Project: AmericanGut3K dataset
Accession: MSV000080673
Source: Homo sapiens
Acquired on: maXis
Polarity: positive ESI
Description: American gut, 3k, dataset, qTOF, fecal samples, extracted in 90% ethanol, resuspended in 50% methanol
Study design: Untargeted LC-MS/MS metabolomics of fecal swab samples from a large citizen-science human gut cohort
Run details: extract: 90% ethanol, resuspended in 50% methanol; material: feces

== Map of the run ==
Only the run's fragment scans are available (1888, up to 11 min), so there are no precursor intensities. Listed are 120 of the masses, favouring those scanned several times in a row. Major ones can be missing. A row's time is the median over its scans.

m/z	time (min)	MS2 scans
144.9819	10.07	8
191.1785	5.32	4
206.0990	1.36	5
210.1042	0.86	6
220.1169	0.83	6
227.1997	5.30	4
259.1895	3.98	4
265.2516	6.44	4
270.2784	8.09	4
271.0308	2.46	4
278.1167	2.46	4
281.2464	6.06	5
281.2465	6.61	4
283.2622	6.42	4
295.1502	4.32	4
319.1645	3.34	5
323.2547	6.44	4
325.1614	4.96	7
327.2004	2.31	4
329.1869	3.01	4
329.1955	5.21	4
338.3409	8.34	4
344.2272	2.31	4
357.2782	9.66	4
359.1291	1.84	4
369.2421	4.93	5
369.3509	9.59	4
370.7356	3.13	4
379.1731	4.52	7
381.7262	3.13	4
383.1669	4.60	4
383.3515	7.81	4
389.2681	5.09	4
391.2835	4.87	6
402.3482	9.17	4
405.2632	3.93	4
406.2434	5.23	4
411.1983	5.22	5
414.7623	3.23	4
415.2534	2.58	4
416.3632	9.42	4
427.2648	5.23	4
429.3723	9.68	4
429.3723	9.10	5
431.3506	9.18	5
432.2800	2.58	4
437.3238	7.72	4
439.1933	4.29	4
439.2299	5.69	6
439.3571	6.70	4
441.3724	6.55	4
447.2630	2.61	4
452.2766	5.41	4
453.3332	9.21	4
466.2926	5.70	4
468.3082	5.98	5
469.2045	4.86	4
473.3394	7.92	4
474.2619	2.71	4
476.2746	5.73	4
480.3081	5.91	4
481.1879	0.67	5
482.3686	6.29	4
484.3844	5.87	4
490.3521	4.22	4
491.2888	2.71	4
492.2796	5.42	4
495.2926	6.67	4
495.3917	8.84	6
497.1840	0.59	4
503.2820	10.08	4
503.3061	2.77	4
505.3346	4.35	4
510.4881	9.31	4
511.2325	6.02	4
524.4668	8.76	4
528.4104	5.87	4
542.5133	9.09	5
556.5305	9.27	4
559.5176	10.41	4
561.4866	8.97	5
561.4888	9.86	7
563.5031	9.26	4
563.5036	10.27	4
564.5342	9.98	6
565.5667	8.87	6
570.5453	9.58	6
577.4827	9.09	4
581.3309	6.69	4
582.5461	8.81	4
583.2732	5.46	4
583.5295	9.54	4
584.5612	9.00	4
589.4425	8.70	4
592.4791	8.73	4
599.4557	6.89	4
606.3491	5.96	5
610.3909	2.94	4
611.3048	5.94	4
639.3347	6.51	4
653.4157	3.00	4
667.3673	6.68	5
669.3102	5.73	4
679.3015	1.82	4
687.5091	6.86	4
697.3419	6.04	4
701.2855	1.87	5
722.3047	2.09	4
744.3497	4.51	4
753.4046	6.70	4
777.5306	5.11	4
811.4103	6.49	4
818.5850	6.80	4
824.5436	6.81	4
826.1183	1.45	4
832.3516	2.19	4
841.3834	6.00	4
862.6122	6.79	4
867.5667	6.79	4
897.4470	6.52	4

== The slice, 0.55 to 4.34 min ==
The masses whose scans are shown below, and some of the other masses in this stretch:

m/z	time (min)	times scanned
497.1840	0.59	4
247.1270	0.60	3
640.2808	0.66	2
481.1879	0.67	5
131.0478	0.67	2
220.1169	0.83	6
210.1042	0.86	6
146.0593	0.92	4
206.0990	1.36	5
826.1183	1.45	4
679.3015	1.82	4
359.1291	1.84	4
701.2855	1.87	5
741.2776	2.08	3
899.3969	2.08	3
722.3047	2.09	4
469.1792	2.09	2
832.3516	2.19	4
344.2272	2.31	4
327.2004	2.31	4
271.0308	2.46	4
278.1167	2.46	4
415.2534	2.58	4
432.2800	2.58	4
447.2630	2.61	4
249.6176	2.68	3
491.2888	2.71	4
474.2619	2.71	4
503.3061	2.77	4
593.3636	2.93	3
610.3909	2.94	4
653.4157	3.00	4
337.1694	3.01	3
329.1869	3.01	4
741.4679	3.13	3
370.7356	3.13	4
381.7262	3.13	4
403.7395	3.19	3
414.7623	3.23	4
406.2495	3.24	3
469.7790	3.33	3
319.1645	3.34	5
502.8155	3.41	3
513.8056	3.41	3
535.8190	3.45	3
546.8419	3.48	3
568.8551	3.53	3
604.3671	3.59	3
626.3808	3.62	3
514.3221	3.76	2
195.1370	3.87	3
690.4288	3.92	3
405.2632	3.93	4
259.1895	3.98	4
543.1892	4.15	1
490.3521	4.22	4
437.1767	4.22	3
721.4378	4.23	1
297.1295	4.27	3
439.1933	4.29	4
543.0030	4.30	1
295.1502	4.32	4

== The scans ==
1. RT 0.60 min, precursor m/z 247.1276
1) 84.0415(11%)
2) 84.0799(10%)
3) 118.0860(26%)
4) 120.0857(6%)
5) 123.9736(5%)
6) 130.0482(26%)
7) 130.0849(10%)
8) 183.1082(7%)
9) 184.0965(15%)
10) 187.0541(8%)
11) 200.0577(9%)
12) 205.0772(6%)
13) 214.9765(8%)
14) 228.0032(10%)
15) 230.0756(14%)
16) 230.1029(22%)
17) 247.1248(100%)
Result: Neutral losses: C5H7NO3 to 118.0860. Low-mass fragments fit 118.0860 C5H12NO2+, 84.0799 C5H10N+. Commonly read as 84.0799 (lysine or pipecolate immonium), though other structures fit.

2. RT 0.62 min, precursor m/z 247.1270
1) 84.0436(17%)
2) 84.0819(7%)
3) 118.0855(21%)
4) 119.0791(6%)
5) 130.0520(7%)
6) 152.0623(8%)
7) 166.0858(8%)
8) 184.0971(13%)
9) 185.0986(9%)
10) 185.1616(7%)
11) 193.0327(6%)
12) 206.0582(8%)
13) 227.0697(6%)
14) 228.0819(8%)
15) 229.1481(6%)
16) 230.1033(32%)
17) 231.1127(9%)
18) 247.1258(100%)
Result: Low-mass fragments fit 118.0855 C5H12NO2+, 84.0436 C4H6NO+. Commonly read as 84.0436 (glutamate or glutamine fragment), though other structures fit.

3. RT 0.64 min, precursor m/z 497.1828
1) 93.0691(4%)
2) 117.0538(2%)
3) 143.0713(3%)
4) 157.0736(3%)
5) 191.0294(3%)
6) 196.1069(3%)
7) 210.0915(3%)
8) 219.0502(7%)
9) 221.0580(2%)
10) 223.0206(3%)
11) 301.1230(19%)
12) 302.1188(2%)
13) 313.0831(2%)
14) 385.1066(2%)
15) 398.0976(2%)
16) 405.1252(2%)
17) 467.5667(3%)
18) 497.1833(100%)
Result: Low-mass fragments fit 117.0538 C5H9O3+, 93.0691 C7H9+.

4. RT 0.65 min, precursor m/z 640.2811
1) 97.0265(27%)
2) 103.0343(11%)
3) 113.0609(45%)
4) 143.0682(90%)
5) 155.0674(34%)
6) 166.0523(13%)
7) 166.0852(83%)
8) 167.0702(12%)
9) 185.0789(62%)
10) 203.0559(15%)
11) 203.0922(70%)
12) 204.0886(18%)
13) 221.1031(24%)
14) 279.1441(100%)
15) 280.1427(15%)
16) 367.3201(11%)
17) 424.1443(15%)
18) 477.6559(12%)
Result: Tentative composition C27H46NO16+. A better scan would help confirm this.

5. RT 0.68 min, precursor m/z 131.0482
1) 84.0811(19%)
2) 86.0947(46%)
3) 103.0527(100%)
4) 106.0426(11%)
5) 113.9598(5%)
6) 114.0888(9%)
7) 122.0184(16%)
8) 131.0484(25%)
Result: Neutral losses: CO to 103.0527. Low-mass fragments fit 84.0811 C5H10N+. Commonly read as 84.0811 (lysine or pipecolate immonium), though other structures fit.

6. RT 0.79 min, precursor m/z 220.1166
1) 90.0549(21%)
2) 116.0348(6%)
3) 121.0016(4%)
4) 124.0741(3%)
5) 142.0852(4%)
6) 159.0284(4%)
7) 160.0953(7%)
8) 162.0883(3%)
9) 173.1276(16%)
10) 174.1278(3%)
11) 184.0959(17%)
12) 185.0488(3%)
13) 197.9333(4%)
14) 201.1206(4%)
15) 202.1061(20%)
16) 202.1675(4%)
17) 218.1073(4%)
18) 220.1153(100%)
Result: Neutral losses: H2O to 202.1061, 2 H2O to 184.0959, C2H4O2 to 160.0953. Tentative formulas, best first: C9H18NO5+ 0.64. Top candidate: [M+H]+ of C9H17NO5. Assuming C9H18NO5+: fragments: 202.1061 C9H16NO4+, 184.0959 C9H14NO3+, 142.0852 C7H12NO2+, 116.0348 C4H6NO3+, 90.0549 C3H8NO2+. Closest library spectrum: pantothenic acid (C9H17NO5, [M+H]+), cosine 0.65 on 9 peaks; too weak to name it.

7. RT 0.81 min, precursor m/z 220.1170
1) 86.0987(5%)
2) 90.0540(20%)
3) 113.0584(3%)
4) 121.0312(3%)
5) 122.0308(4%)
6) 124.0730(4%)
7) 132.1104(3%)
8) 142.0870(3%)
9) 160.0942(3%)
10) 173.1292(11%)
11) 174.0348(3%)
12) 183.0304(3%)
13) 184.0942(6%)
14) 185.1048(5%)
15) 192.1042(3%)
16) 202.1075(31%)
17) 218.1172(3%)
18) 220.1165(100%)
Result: Tentatively pantothenic acid, CC(C)(CO)C(O)C(=O)NCCC(=O)O (C9H17NO5, [M+H]+). Confidence 0.58.
Assigned peaks: m/z 90.0540 C3H8NO2+; m/z 142.0870 C7H12NO2+ (loss of C2H6O3); m/z 202.1075 C9H16NO4+ (loss of H2O); m/z 220.1165 C9H18NO5+ precursor
Chance of each structure for C9H17NO5 [M+H]+: pantothenic acid, CC(C)(CO)C(O)C(=O)NCCC(=O)O 58%; something else 42%

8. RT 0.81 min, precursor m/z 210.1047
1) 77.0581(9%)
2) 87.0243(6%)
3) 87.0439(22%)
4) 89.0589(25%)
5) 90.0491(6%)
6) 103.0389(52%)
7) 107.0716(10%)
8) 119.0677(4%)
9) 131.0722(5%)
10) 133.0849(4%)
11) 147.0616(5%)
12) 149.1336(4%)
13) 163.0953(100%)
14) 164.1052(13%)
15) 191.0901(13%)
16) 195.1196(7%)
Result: No confident match or formula.

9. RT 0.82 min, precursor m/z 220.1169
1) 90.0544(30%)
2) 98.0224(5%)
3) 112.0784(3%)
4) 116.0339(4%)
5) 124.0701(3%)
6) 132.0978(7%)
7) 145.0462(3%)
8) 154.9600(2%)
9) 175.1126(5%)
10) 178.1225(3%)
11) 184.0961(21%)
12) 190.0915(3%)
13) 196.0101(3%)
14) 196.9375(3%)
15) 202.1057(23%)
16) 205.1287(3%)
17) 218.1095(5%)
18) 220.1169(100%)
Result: Tentatively pantothenic acid, CC(C)(CO)C(O)C(=O)NCCC(=O)O or a related isomer (C9H17NO5, [M+H]+). A better scan would help confirm this. Confidence 0.60.
Assigned peaks: m/z 90.0544 C3H8NO2+; m/z 116.0339 C4H6NO3+; m/z 184.0961 C9H14NO3+ (loss of 2 H2O); m/z 202.1057 C9H16NO4+ (loss of H2O); m/z 220.1169 C9H18NO5+ precursor
Chance of each structure for C9H17NO5 [M+H]+: pantothenic acid, CC(C)(CO)C(O)C(=O)NCCC(=O)O 39%; something else 61%

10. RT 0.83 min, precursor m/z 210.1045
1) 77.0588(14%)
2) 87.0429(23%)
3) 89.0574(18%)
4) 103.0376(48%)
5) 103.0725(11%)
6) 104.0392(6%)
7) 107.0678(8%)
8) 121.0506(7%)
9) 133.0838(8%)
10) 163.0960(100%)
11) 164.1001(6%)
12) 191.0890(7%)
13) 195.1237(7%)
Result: Unknown.

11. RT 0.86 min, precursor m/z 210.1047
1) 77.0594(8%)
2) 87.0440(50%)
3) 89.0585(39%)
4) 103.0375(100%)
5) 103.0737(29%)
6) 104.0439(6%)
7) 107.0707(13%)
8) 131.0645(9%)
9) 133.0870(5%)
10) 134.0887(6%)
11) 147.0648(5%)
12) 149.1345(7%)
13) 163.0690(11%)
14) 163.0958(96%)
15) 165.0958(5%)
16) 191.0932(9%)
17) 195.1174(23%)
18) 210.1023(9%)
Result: Not annotated.

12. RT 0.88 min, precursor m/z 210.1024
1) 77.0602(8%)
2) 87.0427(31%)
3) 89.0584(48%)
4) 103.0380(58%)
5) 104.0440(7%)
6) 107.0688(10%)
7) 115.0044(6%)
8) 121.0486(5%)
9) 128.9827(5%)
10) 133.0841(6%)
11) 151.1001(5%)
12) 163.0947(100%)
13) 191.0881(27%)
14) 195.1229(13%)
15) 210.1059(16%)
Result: Low-mass fragments fit 77.0602 C3H9O2+.

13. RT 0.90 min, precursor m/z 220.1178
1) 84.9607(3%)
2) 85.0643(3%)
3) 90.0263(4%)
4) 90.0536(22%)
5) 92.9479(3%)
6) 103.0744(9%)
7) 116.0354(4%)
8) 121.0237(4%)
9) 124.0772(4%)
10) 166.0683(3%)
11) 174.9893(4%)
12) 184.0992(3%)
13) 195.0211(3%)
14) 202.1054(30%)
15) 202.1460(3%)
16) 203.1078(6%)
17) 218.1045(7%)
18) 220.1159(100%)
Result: The ion is C9H18NO5+. A better scan would help confirm this.

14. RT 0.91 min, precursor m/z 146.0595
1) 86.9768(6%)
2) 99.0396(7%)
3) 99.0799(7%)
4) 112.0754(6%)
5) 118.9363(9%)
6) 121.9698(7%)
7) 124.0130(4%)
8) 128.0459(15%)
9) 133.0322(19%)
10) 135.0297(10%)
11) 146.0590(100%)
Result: Tentative composition C9H8NO+.

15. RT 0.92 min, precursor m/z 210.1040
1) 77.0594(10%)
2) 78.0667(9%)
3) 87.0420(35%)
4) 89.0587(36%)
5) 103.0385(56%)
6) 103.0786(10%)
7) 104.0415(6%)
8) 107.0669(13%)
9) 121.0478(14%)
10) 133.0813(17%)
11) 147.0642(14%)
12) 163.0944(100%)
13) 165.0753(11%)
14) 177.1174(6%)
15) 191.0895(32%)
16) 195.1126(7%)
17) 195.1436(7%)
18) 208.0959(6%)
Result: Not annotated.

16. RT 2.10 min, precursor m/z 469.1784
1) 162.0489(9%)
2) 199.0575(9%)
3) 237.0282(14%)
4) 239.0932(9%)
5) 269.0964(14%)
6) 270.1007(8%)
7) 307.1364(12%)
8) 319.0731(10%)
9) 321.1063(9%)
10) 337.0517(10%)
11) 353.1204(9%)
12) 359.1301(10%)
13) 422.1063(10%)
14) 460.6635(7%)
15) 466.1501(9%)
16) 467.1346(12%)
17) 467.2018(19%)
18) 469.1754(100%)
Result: Tentative composition C19H30N2NaO10+. Another ion of the same compound would help confirm this. Confidence 0.59.
Assigned peaks: m/z 199.0575 C7H12NaO5+; m/z 239.0932 C15H13NO2+•; m/z 269.0964 C8H17N2O8+; m/z 319.0731 C9H16N2NaO9+; m/z 321.1063 C13H18N2NaO6+; m/z 337.0517 C13H14NaO9+; m/z 359.1301 C14H24NaO9+; m/z 469.1754 C19H30N2NaO10+ precursor

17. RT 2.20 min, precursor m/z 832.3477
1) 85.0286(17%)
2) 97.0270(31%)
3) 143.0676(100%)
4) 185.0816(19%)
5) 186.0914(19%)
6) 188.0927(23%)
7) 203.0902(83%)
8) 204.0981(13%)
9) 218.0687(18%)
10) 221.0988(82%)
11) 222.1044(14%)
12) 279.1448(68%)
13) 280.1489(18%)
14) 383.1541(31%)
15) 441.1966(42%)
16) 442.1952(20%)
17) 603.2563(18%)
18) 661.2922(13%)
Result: Low-mass fragments fit 85.0286 C4H5O2+.

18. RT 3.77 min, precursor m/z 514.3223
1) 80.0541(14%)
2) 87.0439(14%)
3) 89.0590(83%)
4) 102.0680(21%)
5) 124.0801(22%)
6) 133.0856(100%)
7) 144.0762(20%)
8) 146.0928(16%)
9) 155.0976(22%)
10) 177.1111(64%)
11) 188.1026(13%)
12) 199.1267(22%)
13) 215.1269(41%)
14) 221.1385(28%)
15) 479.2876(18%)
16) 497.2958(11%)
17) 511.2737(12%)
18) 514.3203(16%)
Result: Likely formula C23H44O11 ([M+NH4]+, ion C23H48NO11+). Confidence 0.90.
Assigned peaks: m/z 87.0439 C4H7O2+; m/z 89.0590 C4H9O2+; m/z 133.0856 C6H13O3+; m/z 215.1269 C11H19O4+; m/z 221.1385 C10H21O5+; m/z 497.2958 C23H45O11+ (loss of NH3); m/z 514.3203 C23H48NO11+ precursor
Chance of each structure for C23H44O11 [M+NH4]+: O=C(O)CCCCCCCC(=O)OCCOCCOCCOCCOCCOCCOCCO (in silico) 18%; something else 82%

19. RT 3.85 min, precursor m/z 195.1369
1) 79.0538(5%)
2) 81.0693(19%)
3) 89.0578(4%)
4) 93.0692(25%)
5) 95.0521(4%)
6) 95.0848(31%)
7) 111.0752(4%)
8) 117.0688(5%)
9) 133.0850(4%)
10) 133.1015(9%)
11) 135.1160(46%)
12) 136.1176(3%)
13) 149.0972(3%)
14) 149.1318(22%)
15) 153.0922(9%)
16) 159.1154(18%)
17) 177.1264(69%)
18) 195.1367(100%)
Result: The ion is C12H19O2+. Confidence 1.00. Class: Lactones.
Assigned peaks: m/z 79.0538 C6H7+; m/z 81.0693 C6H9+; m/z 93.0692 C7H9+; m/z 95.0848 C7H11+; m/z 117.0688 C9H9+; m/z 133.1015 C10H13+ (loss of C2H6O2); m/z 135.1160 C10H15+ (loss of C2H4O2); m/z 149.1318 C11H17+ (loss of CH2O2); m/z 177.1264 C12H17O+ (loss of H2O); m/z 195.1367 C12H19O2+ precursor

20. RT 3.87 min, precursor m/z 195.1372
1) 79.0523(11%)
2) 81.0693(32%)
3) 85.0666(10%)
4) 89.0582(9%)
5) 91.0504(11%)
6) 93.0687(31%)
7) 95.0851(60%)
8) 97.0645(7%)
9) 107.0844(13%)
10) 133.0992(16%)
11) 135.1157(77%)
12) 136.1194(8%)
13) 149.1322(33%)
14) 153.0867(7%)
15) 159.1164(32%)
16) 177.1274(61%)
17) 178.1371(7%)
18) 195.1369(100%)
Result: The ion is C12H19O2+. Confidence 1.00. Class: Lactones.
Assigned peaks: m/z 81.0693 C6H9+; m/z 93.0687 C7H9+; m/z 95.0851 C7H11+; m/z 97.0645 C6H9O+ (loss of C6H10O); m/z 107.0844 C8H11+ (loss of C4H8O2); m/z 135.1157 C10H15+ (loss of C2H4O2); m/z 149.1322 C11H17+ (loss of CH2O2); m/z 159.1164 C12H15+ (loss of 2 H2O); m/z 177.1274 C12H17O+ (loss of H2O); m/z 195.1369 C12H19O2+ precursor

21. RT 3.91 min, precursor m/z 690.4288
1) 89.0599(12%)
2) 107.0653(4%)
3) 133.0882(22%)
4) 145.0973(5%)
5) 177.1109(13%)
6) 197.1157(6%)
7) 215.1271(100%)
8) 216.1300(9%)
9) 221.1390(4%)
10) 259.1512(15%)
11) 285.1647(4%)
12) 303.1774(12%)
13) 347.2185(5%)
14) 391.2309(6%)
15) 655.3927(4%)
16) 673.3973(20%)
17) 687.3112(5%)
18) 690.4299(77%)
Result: The ion is C31H64NO15+. Confidence 0.95.
Assigned peaks: m/z 89.0599 C4H9O2+; m/z 197.1157 C11H17O3+; m/z 215.1271 C11H19O4+; m/z 221.1390 C10H21O5+; m/z 285.1647 C22H21+; m/z 655.3927 C31H59O14+ (loss of H2O + NH3); m/z 673.3973 C31H61O15+ (loss of NH3); m/z 690.4299 C31H64NO15+ precursor

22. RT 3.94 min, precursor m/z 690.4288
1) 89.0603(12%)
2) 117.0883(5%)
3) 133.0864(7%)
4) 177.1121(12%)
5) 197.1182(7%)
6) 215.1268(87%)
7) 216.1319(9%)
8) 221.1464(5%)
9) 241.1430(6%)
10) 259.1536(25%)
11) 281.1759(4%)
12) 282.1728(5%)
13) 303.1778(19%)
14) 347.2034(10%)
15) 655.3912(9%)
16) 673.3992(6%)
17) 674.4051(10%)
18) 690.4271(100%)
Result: Likely formula C31H60O15 ([M+NH4]+, ion C31H64NO15+). Confidence 0.90.
Assigned peaks: m/z 89.0603 C4H9O2+; m/z 133.0864 C6H13O3+; m/z 215.1268 C11H19O4+; m/z 241.1430 C13H21O4+; m/z 259.1536 C13H23O5+; m/z 281.1759 C16H25O4+; m/z 303.1778 C15H27O6+; m/z 655.3912 C31H59O14+ (loss of H2O + NH3); m/z 673.3992 C31H61O15+ (loss of NH3); m/z 690.4271 C31H64NO15+ precursor
Chance of each structure for C31H60O15 [M+NH4]+: O=C(O)CCCCCCCC(=O)OCCOCCOCCOCCOCCOCCOCCOCCOCCOCCOCCO (in silico) 19%; something else 81%

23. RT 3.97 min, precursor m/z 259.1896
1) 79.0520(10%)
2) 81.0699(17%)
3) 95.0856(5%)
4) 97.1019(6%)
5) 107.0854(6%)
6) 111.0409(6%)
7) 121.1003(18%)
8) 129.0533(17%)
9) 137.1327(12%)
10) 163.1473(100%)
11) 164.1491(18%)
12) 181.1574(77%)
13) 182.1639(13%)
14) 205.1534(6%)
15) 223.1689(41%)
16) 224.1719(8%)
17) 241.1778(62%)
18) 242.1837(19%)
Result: Likely formula C14H26O4 ([M+H]+, ion C14H27O4+). Confidence 0.74.
Assigned peaks: m/z 81.0699 C6H9+; m/z 95.0856 C7H11+; m/z 97.1019 C7H13+; m/z 107.0854 C8H11+; m/z 121.1003 C9H13+; m/z 129.0533 C6H9O3+; m/z 137.1327 C10H17+; m/z 163.1473 C12H19+; m/z 181.1574 C12H21O+ (loss of C2H6O3); m/z 223.1689 C14H23O2+ (loss of 2 H2O); m/z 241.1778 C14H25O3+ (loss of H2O)

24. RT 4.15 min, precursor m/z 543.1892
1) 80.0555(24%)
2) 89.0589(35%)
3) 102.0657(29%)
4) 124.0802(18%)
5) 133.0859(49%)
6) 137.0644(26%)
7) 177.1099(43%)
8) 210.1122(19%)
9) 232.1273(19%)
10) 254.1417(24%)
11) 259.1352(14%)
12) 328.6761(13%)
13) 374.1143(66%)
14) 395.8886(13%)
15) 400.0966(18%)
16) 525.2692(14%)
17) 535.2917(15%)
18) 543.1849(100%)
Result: Low-mass fragments fit 102.0657 C3H8N3O+, 89.0589 C4H9O2+. Commonly read as 89.0589 (polyethylene glycol unit), though other structures fit.

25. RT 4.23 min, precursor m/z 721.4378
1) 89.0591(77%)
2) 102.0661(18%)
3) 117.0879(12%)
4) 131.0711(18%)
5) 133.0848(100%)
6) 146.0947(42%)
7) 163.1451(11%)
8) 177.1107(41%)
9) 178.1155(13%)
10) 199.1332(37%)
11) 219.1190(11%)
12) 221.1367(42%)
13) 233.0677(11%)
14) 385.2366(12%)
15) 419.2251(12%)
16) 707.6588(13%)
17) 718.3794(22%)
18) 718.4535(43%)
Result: Tentative composition C36H65O14+. Confidence 0.57.
Assigned peaks: m/z 89.0591 C4H9O2+; m/z 133.0848 C6H13O3+; m/z 199.1332 C11H19O3+; m/z 221.1367 C10H21O5+; m/z 385.2366 C24H33O4+; m/z 419.2251 C20H35O9+

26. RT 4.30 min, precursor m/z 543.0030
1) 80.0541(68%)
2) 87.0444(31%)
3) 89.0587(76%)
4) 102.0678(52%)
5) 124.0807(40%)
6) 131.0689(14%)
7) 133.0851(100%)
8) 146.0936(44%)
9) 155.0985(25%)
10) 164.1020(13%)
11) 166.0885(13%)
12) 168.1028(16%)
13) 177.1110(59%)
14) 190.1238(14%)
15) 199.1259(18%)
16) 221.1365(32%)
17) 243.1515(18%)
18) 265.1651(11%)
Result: Low-mass fragments fit 89.0587 C4H9O2+, 87.0444 C4H7O2+. Commonly read as 89.0587 (polyethylene glycol unit), though other structures fit.

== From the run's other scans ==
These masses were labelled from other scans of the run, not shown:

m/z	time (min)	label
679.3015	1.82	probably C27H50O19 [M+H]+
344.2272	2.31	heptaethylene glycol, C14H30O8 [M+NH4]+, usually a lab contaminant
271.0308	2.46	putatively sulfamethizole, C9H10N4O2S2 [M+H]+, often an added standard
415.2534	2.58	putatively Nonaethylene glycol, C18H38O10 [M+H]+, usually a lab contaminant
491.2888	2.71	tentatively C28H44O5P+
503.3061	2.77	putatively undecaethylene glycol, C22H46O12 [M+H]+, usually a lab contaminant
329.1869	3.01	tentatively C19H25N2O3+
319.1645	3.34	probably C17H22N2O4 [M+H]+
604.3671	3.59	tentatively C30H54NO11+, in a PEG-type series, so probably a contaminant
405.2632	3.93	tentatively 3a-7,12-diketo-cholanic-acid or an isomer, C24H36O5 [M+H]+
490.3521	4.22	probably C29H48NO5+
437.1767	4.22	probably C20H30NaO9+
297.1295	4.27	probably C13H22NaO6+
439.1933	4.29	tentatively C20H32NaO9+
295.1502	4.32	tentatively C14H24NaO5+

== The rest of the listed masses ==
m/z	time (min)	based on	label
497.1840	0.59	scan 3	not assigned
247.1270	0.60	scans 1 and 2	not assigned
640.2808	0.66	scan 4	tentatively C27H46NO16+
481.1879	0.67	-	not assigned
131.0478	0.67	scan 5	not assigned
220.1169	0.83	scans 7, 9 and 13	tentatively pantothenic acid, C9H17NO5 [M+H]+
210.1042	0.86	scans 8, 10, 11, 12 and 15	not assigned
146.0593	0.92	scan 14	tentatively C9H8NO+
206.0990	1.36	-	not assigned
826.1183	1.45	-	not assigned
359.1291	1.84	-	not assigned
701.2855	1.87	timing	probably [M+Na]+ of the molecule that gives 679.3015 (C27H50O19)
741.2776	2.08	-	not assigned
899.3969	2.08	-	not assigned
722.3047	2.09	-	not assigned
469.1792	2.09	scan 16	tentatively C19H30N2NaO10+
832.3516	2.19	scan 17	not assigned
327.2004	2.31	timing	probably [M+H]+ of the molecule that gives 344.2272 (heptaethylene glycol), usually a lab contaminant
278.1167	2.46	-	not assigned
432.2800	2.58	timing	probably [M+NH4]+ of the molecule that gives 415.2534 (putatively Nonaethylene glycol), usually a lab contaminant
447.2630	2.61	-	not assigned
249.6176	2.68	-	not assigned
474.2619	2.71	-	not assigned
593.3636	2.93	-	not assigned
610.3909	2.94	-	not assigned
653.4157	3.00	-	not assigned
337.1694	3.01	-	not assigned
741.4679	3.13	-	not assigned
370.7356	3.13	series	likely an ethoxylated polymer, one of a series 44.026 Da apart in neutral mass
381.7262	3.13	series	likely an ethoxylated polymer, one of a series 44.026 Da apart in neutral mass
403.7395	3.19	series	likely an ethoxylated polymer, one of a series 44.026 Da apart in neutral mass
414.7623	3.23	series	likely an ethoxylated polymer, one of a series 44.026 Da apart in neutral mass
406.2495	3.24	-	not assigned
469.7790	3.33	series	likely an ethoxylated polymer, one of a series 44.026 Da apart in neutral mass
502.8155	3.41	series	likely an ethoxylated polymer, one of a series 44.026 Da apart in neutral mass
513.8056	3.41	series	likely an ethoxylated polymer, one of a series 44.026 Da apart in neutral mass
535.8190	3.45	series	likely an ethoxylated polymer, one of a series 44.026 Da apart in neutral mass
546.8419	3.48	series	likely an ethoxylated polymer, one of a series 44.026 Da apart in neutral mass
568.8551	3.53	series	likely an ethoxylated polymer, one of a series 44.026 Da apart in neutral mass
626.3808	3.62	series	likely an ethoxylated polymer, one of a series 44.026 Da apart in neutral mass
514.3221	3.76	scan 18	probably C23H44O11 [M+NH4]+
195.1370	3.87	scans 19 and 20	C12H19O2+
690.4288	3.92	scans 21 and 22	probably C31H60O15 [M+NH4]+
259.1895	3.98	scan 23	probably C14H26O4 [M+H]+
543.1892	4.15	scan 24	not assigned
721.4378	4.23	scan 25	tentatively C36H65O14+
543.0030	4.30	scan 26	not assigned

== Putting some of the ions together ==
- At 1.82 min, 2 masses probably come from one molecule, C27H50O19: 679.3015 [M+H]+ and 701.2855 [M+Na]+.
- At 2.31 min, 2 masses probably come from one molecule, heptaethylene glycol (C14H30O8), usually a lab contaminant: 344.2272 [M+NH4]+ and 327.2004 [M+H]+.
- At 2.58 min, 2 masses probably come from one molecule, putatively Nonaethylene glycol (C18H38O10), usually a lab contaminant: 415.2534 [M+H]+ and 432.2800 [M+NH4]+.